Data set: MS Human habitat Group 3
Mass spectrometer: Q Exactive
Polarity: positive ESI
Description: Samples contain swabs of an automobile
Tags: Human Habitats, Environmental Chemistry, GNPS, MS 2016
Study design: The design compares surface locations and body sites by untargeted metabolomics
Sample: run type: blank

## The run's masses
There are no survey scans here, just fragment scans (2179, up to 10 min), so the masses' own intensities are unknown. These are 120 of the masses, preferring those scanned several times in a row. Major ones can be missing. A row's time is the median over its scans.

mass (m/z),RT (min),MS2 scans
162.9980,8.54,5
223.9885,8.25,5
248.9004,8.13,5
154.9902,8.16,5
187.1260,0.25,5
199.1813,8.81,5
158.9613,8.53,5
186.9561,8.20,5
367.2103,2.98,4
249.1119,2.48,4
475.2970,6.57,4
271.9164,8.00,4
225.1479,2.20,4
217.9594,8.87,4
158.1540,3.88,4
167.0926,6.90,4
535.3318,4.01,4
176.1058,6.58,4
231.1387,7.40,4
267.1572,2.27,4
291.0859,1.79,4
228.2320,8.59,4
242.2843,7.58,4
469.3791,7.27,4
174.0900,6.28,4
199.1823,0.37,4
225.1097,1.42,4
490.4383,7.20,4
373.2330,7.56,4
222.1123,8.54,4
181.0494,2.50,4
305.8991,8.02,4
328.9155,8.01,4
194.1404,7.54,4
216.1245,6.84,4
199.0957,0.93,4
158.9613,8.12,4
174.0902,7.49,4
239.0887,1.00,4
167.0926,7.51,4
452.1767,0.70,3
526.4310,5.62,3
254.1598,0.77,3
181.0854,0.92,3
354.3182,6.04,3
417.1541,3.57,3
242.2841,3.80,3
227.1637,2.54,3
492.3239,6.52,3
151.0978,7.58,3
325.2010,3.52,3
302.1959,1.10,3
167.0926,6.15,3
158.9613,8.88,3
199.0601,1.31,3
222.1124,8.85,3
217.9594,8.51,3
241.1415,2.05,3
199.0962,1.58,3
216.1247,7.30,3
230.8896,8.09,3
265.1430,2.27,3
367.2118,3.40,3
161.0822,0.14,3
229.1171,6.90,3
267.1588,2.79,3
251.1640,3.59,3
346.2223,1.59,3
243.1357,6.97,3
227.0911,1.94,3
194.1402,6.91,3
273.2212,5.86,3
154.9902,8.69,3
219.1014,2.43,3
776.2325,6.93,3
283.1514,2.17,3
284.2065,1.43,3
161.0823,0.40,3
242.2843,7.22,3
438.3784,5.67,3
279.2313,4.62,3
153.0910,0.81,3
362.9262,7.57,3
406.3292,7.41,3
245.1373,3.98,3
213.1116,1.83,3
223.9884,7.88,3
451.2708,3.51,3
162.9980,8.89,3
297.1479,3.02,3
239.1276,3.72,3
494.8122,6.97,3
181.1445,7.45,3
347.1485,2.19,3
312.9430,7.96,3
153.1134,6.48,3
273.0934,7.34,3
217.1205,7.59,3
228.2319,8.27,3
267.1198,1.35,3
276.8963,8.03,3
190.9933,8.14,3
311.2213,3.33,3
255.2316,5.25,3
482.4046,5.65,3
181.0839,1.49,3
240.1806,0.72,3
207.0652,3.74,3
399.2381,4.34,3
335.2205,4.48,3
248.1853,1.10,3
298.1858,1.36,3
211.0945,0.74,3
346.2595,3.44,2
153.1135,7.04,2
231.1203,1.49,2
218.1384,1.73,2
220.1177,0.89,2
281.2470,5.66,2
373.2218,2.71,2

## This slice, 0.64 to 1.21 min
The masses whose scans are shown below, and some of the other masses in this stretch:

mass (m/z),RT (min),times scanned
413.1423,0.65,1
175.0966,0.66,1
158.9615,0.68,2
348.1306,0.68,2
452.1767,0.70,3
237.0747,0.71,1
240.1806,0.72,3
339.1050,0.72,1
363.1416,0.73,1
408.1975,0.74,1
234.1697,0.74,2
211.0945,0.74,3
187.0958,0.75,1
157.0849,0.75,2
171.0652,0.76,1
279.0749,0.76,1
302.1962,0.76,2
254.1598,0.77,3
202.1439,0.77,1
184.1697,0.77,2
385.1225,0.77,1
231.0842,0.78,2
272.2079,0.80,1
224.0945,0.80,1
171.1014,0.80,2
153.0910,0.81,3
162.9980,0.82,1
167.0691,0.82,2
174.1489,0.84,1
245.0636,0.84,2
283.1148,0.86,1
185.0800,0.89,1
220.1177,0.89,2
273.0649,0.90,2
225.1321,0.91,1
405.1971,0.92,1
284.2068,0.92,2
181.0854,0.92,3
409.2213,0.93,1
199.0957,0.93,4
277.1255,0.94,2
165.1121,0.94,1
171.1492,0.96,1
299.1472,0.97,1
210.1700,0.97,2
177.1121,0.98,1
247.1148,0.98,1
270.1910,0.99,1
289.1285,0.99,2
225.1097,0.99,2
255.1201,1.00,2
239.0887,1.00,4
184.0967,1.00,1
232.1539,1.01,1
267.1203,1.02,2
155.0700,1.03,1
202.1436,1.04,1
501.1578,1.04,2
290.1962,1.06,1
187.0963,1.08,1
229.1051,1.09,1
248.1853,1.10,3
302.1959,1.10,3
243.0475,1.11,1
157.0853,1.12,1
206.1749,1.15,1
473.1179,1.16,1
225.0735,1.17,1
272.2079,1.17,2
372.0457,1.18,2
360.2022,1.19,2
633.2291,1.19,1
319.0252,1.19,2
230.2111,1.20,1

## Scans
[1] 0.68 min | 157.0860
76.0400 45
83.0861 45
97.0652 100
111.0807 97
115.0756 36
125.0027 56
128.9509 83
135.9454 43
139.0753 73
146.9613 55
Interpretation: Losses from the precursor: H2O to 139.0753, CH2O2 to 111.0807, C2H4O2 to 97.0652, C2H2O3 to 83.0861. C8H13O3+; most likely C8H12O3 as [M+H]+. No structure assigned. Estimated probability 0.90.

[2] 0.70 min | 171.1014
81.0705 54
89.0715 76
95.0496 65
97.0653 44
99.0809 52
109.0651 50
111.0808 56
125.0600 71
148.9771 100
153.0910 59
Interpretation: Losses from the precursor: H2O to 153.0910, C2H6O to 125.0600, C2H4O2 to 111.0808. C9H15O3+; most likely C9H14O3 as [M+H]+. No structure assigned. Estimated probability 0.97.

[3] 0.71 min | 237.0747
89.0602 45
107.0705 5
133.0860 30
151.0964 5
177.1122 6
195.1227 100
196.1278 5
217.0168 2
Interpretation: Small ions: 133.0860 C6H13O3+, 107.0705 C4H11O3+, 89.0602 C4H9O2+. Often a marker: 133.0860 (polyethylene glycol unit), 89.0602 (polyethylene glycol unit); isomers are possible. No formula scored well. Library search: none.

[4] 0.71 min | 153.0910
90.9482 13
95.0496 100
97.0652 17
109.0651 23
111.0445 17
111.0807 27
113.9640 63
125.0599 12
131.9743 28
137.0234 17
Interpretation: Elutes with scan 2, and together they fit one molecule, C9H14O3, as [M+H]+ there and [M+H-H2O]+ here. So this ion is probably C9H13O2+.

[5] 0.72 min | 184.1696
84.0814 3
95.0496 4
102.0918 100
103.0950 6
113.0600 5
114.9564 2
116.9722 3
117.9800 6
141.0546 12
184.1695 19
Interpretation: C11H22NO+; most likely C11H21NO as [M+H]+. No structure assigned. Estimated probability 0.75.

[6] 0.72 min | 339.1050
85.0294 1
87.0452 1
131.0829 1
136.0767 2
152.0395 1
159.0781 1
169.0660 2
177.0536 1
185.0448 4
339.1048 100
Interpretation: Losses from the precursor: C6H10O5 to 177.0536. Ion formula probably C14H20NaO8+.

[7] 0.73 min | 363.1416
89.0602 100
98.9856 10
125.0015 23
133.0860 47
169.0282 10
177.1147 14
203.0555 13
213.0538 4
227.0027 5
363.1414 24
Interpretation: [M+H]+ of C12H27O10P; a weak lead is hexaethylene glycol monophosphate, O=P(O)(O)OCCOCCOCCOCCOCCOCCO or something close to it. This scan alone may not settle the call. Estimated probability 0.50.
Candidates for C12H27O10P [M+H]+, with the chance of each:
- 33% hexaethylene glycol monophosphate, O=P(O)(O)OCCOCCOCCOCCOCCOCCO
- 3% bis[2-[2-(2-hydroxyethoxy)ethoxy]ethyl] hydrogen phosphate, O=P(O)(OCCOCCOCCO)OCCOCCOCCO
- 64% something else

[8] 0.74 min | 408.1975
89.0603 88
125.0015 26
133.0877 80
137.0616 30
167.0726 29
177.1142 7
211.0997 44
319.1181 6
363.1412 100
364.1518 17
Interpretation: Losses from the precursor: C2H7N to 363.1412. Small ions: 89.0603 C4H9O2+. Often a marker: 89.0603 (polyethylene glycol unit); isomers are possible. No formula scored well. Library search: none.

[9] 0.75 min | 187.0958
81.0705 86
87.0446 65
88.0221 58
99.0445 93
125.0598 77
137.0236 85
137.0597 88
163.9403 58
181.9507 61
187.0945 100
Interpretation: Small ions: 125.0598 C7H9O2+, 99.0445 C5H7O2+, 87.0446 C4H7O2+, 81.0705 C6H9+. No formula scored well. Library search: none.

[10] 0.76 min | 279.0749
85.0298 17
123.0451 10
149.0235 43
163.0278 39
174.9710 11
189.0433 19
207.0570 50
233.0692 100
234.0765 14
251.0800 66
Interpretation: Losses from the precursor: CO to 251.0800, CH2O2 to 233.0692. No formula scored well. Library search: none.

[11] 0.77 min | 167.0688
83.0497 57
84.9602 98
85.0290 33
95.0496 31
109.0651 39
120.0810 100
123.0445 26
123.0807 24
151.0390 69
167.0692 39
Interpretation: Small ions: 123.0445 C7H7O2+, 109.0651 C7H9O+, 95.0496 C6H7O+, 85.0290 C4H5O2+, 83.0497 C5H7O+. No formula scored well. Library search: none.

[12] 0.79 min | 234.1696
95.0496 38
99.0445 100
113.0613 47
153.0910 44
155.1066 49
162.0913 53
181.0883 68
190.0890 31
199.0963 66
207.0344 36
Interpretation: C11H24NO4+; most likely C11H20O4 as [M+NH4]+. No structure assigned. Much of the strong signal is not assigned to this ion.

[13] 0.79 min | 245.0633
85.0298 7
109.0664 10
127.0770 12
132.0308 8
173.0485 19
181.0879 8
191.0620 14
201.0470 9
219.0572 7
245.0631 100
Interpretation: No formula scored well. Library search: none.

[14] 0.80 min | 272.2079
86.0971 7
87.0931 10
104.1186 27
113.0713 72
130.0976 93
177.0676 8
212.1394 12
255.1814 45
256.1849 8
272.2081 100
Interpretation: Losses from the precursor: NH3 to 255.1814. Small ions: 130.0976 C5H12N3O+, 113.0713 C5H9N2O+, 104.1186 C4H14N3+. Tentative formulas, best first: C12H26N5O2+ 0.92. The first would be C12H25N5O2 as [M+H]+. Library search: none.

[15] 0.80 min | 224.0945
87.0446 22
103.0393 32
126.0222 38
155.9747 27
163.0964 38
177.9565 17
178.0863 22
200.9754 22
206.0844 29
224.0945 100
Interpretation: Losses from the precursor: H2O to 206.0844. Small ions: 103.0393 C4H7O3+, 87.0446 C4H7O2+. Tentative formulas, best first: C8H18NO4S+ 0.67. The first would be C8H17NO4S as [M+H]+. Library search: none.

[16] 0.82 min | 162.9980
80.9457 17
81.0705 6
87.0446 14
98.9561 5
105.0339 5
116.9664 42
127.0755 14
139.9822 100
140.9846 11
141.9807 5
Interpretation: Reads as inorganic or metal-containing ion. Estimated probability 0.80.

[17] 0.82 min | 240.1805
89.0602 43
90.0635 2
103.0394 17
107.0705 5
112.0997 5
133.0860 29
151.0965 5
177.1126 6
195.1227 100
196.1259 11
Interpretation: Losses from the precursor: C2H7N to 195.1227. [M+NH4]+ of C10H22O5, probably 3,6,9,12-Tetraoxatetradecan-1-ol, CCOCCOCCOCCOCCO. Estimated probability 0.72. Likely class: Organooxygen compounds.
Candidates for C10H22O5 [M+NH4]+, with the chance of each:
- 72% 3,6,9,12-Tetraoxatetradecan-1-ol, CCOCCOCCOCCOCCO
- 28% something else

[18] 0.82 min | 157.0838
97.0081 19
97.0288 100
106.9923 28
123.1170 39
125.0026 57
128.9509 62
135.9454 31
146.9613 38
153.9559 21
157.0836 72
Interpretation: Ion formula probably C6H14NaO3+. The call may need more than this one scan. Much of the strong signal is not assigned to this ion.

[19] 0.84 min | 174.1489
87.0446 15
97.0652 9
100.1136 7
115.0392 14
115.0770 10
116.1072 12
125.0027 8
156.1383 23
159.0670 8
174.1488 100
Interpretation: Losses from the precursor: H2O to 156.1383. C9H20NO2+; most likely C9H19NO2 as [M+H]+. No structure assigned.

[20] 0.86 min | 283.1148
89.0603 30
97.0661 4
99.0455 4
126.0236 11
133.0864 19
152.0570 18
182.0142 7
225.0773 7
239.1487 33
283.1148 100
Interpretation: Small ions: 133.0864 C6H13O3+, 89.0603 C4H9O2+. Often a marker: 133.0864 (polyethylene glycol unit), 89.0603 (polyethylene glycol unit); isomers are possible. No formula scored well. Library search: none.

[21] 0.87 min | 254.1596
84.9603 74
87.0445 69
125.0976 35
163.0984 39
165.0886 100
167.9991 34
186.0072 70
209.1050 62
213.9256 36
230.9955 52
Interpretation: The ion is C10H24NO6+. This scan alone may not settle the call. Much of the strong signal is not assigned to this ion.

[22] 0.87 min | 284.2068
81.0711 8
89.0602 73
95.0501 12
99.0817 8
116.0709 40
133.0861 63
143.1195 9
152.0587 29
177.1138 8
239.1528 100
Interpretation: Ion formula probably C12H30NO6+. This scan alone may not settle the call. Estimated probability 0.73.

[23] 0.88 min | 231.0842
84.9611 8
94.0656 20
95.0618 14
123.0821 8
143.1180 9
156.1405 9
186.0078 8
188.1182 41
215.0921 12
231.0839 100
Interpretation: Small ions: 94.0656 C6H8N+. No formula scored well. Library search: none.

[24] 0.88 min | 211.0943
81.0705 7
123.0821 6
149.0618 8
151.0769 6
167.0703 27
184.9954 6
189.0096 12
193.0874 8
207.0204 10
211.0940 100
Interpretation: Ion formula probably C9H16NaO4+. This scan alone may not settle the call.

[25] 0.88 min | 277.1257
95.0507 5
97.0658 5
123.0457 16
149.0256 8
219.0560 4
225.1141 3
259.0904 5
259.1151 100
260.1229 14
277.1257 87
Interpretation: Losses from the precursor: H2O to 259.1151. C10H22NaO7+; most likely C10H22O7 as [M+Na]+. No structure assigned. This scan alone may not settle the call. Estimated probability 0.71.

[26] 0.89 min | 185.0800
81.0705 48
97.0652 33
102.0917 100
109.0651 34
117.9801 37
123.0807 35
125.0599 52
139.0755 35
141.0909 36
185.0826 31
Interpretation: Losses from the precursor: CO2 to 141.0909, CH2O2 to 139.0755, C2H4O2 to 125.0599. C9H13O4+; most likely C9H12O4 as [M+H]+. No structure assigned.

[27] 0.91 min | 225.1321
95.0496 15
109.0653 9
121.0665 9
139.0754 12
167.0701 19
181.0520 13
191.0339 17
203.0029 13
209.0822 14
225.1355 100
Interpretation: Small ions: 109.0653 C7H9O+, 95.0496 C6H7O+. No formula scored well. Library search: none.

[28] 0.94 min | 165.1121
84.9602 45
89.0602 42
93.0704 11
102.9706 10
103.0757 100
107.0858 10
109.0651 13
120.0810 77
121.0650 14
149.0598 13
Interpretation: Small ions: 120.0810 C8H10N+, 103.0757 C5H11O2+, 89.0602 C4H9O2+. Often a marker: 120.0810 (phenylalanine immonium), 89.0602 (polyethylene glycol unit); isomers are possible. No formula scored well. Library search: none.

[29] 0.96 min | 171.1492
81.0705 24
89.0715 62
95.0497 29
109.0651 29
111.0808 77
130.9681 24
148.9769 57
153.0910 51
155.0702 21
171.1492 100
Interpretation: Ion formula probably C9H19N2O+. The call may need more than this one scan. Much of the strong signal is not assigned to this ion.

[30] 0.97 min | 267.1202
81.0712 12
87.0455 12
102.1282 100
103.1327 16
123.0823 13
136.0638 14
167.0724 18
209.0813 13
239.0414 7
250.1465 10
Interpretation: Small ions: 102.1282 C6H16N+. No formula scored well. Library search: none.

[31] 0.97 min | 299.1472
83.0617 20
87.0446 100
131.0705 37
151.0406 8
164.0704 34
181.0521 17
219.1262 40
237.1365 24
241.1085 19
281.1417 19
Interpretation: Small ions: 131.0705 C6H11O3+, 87.0446 C4H7O2+. No formula scored well. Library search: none.

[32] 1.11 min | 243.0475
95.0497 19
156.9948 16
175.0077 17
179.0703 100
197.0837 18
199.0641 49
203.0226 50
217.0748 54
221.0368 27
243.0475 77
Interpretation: No formula scored well. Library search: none.

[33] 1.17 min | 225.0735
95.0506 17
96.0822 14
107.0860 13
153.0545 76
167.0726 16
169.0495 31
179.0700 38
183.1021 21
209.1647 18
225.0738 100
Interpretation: Ion formula probably C9H14NaO5+. Another ion of the same compound would help confirm this.

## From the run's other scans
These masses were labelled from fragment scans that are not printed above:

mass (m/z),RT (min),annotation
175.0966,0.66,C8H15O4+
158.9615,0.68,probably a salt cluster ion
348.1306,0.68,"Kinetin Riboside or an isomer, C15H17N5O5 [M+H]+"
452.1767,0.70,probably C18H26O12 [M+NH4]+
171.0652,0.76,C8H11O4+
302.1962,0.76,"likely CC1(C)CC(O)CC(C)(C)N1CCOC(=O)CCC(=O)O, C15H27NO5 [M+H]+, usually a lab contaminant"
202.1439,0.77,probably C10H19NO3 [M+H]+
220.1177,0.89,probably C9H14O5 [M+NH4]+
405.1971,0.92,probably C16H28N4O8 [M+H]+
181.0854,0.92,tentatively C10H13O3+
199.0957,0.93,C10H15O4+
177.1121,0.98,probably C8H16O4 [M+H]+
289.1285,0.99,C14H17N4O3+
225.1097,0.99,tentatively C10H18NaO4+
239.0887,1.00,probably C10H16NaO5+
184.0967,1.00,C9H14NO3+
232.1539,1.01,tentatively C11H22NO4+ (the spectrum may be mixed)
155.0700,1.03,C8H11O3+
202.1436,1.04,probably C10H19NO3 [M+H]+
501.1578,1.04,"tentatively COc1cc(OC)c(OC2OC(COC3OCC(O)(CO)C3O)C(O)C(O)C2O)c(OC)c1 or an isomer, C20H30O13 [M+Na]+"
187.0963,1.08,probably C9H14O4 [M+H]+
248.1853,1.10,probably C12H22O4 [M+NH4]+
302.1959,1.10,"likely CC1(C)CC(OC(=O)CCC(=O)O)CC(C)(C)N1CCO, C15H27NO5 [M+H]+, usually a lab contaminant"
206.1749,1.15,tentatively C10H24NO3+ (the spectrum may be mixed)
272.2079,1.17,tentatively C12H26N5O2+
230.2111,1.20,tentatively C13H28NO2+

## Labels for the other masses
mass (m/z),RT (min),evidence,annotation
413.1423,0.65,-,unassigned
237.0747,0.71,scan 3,unassigned
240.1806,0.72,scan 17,"likely 3,6,9,12-Tetraoxatetradecan-1-ol, C10H22O5 [M+NH4]+, usually a lab contaminant"
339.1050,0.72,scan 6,tentatively C14H20NaO8+
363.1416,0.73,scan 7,"tentatively hexaethylene glycol monophosphate or an isomer, C12H27O10P [M+H]+, usually a lab contaminant"
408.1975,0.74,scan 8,unassigned
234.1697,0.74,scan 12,probably C11H20O4 [M+NH4]+ (the spectrum may be mixed)
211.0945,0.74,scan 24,tentatively C9H16NaO4+
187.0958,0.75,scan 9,unassigned
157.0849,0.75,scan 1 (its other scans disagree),probably C8H12O3 [M+H]+
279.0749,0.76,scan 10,unassigned
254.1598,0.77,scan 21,probably C10H24NO6+ (the spectrum may be mixed)
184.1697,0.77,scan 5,probably C11H21NO [M+H]+
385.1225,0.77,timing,"probably [M+Na]+ of the molecule that gives 363.1416 (tentatively hexaethylene glycol monophosphate or an isomer), usually a lab contaminant"
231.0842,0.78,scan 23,unassigned
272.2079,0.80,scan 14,unassigned
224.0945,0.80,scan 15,unassigned
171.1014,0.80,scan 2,probably C9H14O3 [M+H]+
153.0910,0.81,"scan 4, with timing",probably [M+H-H2O]+ of the molecule that gives 171.1014 (C9H14O3)
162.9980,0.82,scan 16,probably an inorganic or metal-containing ion
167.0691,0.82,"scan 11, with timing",probably [M+H-H2O]+ of the molecule that gives 185.0800 (C9H12O4)
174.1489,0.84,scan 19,probably C9H19NO2 [M+H]+
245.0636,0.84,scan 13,unassigned
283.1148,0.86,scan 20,unassigned
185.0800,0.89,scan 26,probably C9H12O4 [M+H]+
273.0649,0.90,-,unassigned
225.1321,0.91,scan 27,unassigned
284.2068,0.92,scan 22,tentatively C12H30NO6+
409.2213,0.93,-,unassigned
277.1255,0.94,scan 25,probably C10H22O7 [M+Na]+
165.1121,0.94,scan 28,unassigned
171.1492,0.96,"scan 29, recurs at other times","tentatively C9H19N2O+ (the spectrum may be mixed) (perhaps background, or a peak's tail)"
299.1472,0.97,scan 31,unassigned
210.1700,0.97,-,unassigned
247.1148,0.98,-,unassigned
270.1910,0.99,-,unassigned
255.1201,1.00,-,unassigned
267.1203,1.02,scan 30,unassigned
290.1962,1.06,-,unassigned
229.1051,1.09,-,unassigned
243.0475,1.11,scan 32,unassigned
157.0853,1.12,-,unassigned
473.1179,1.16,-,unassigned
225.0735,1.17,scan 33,tentatively C9H14NaO5+
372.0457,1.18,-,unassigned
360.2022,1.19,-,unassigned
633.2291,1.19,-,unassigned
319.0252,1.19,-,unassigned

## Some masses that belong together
- At 0.73 min, 2 masses probably come from one molecule, tentatively hexaethylene glycol monophosphate or an isomer (C12H27O10P), usually a lab contaminant: 363.1416 [M+H]+ and 385.1225 [M+Na]+.
- At 0.80 min, 2 masses probably come from one molecule, C9H14O3: 171.1014 [M+H]+ and 153.0910 [M+H-H2O]+.
- At 0.89 min, 2 masses probably come from one molecule, C9H12O4: 185.0800 [M+H]+ and 167.0691 [M+H-H2O]+.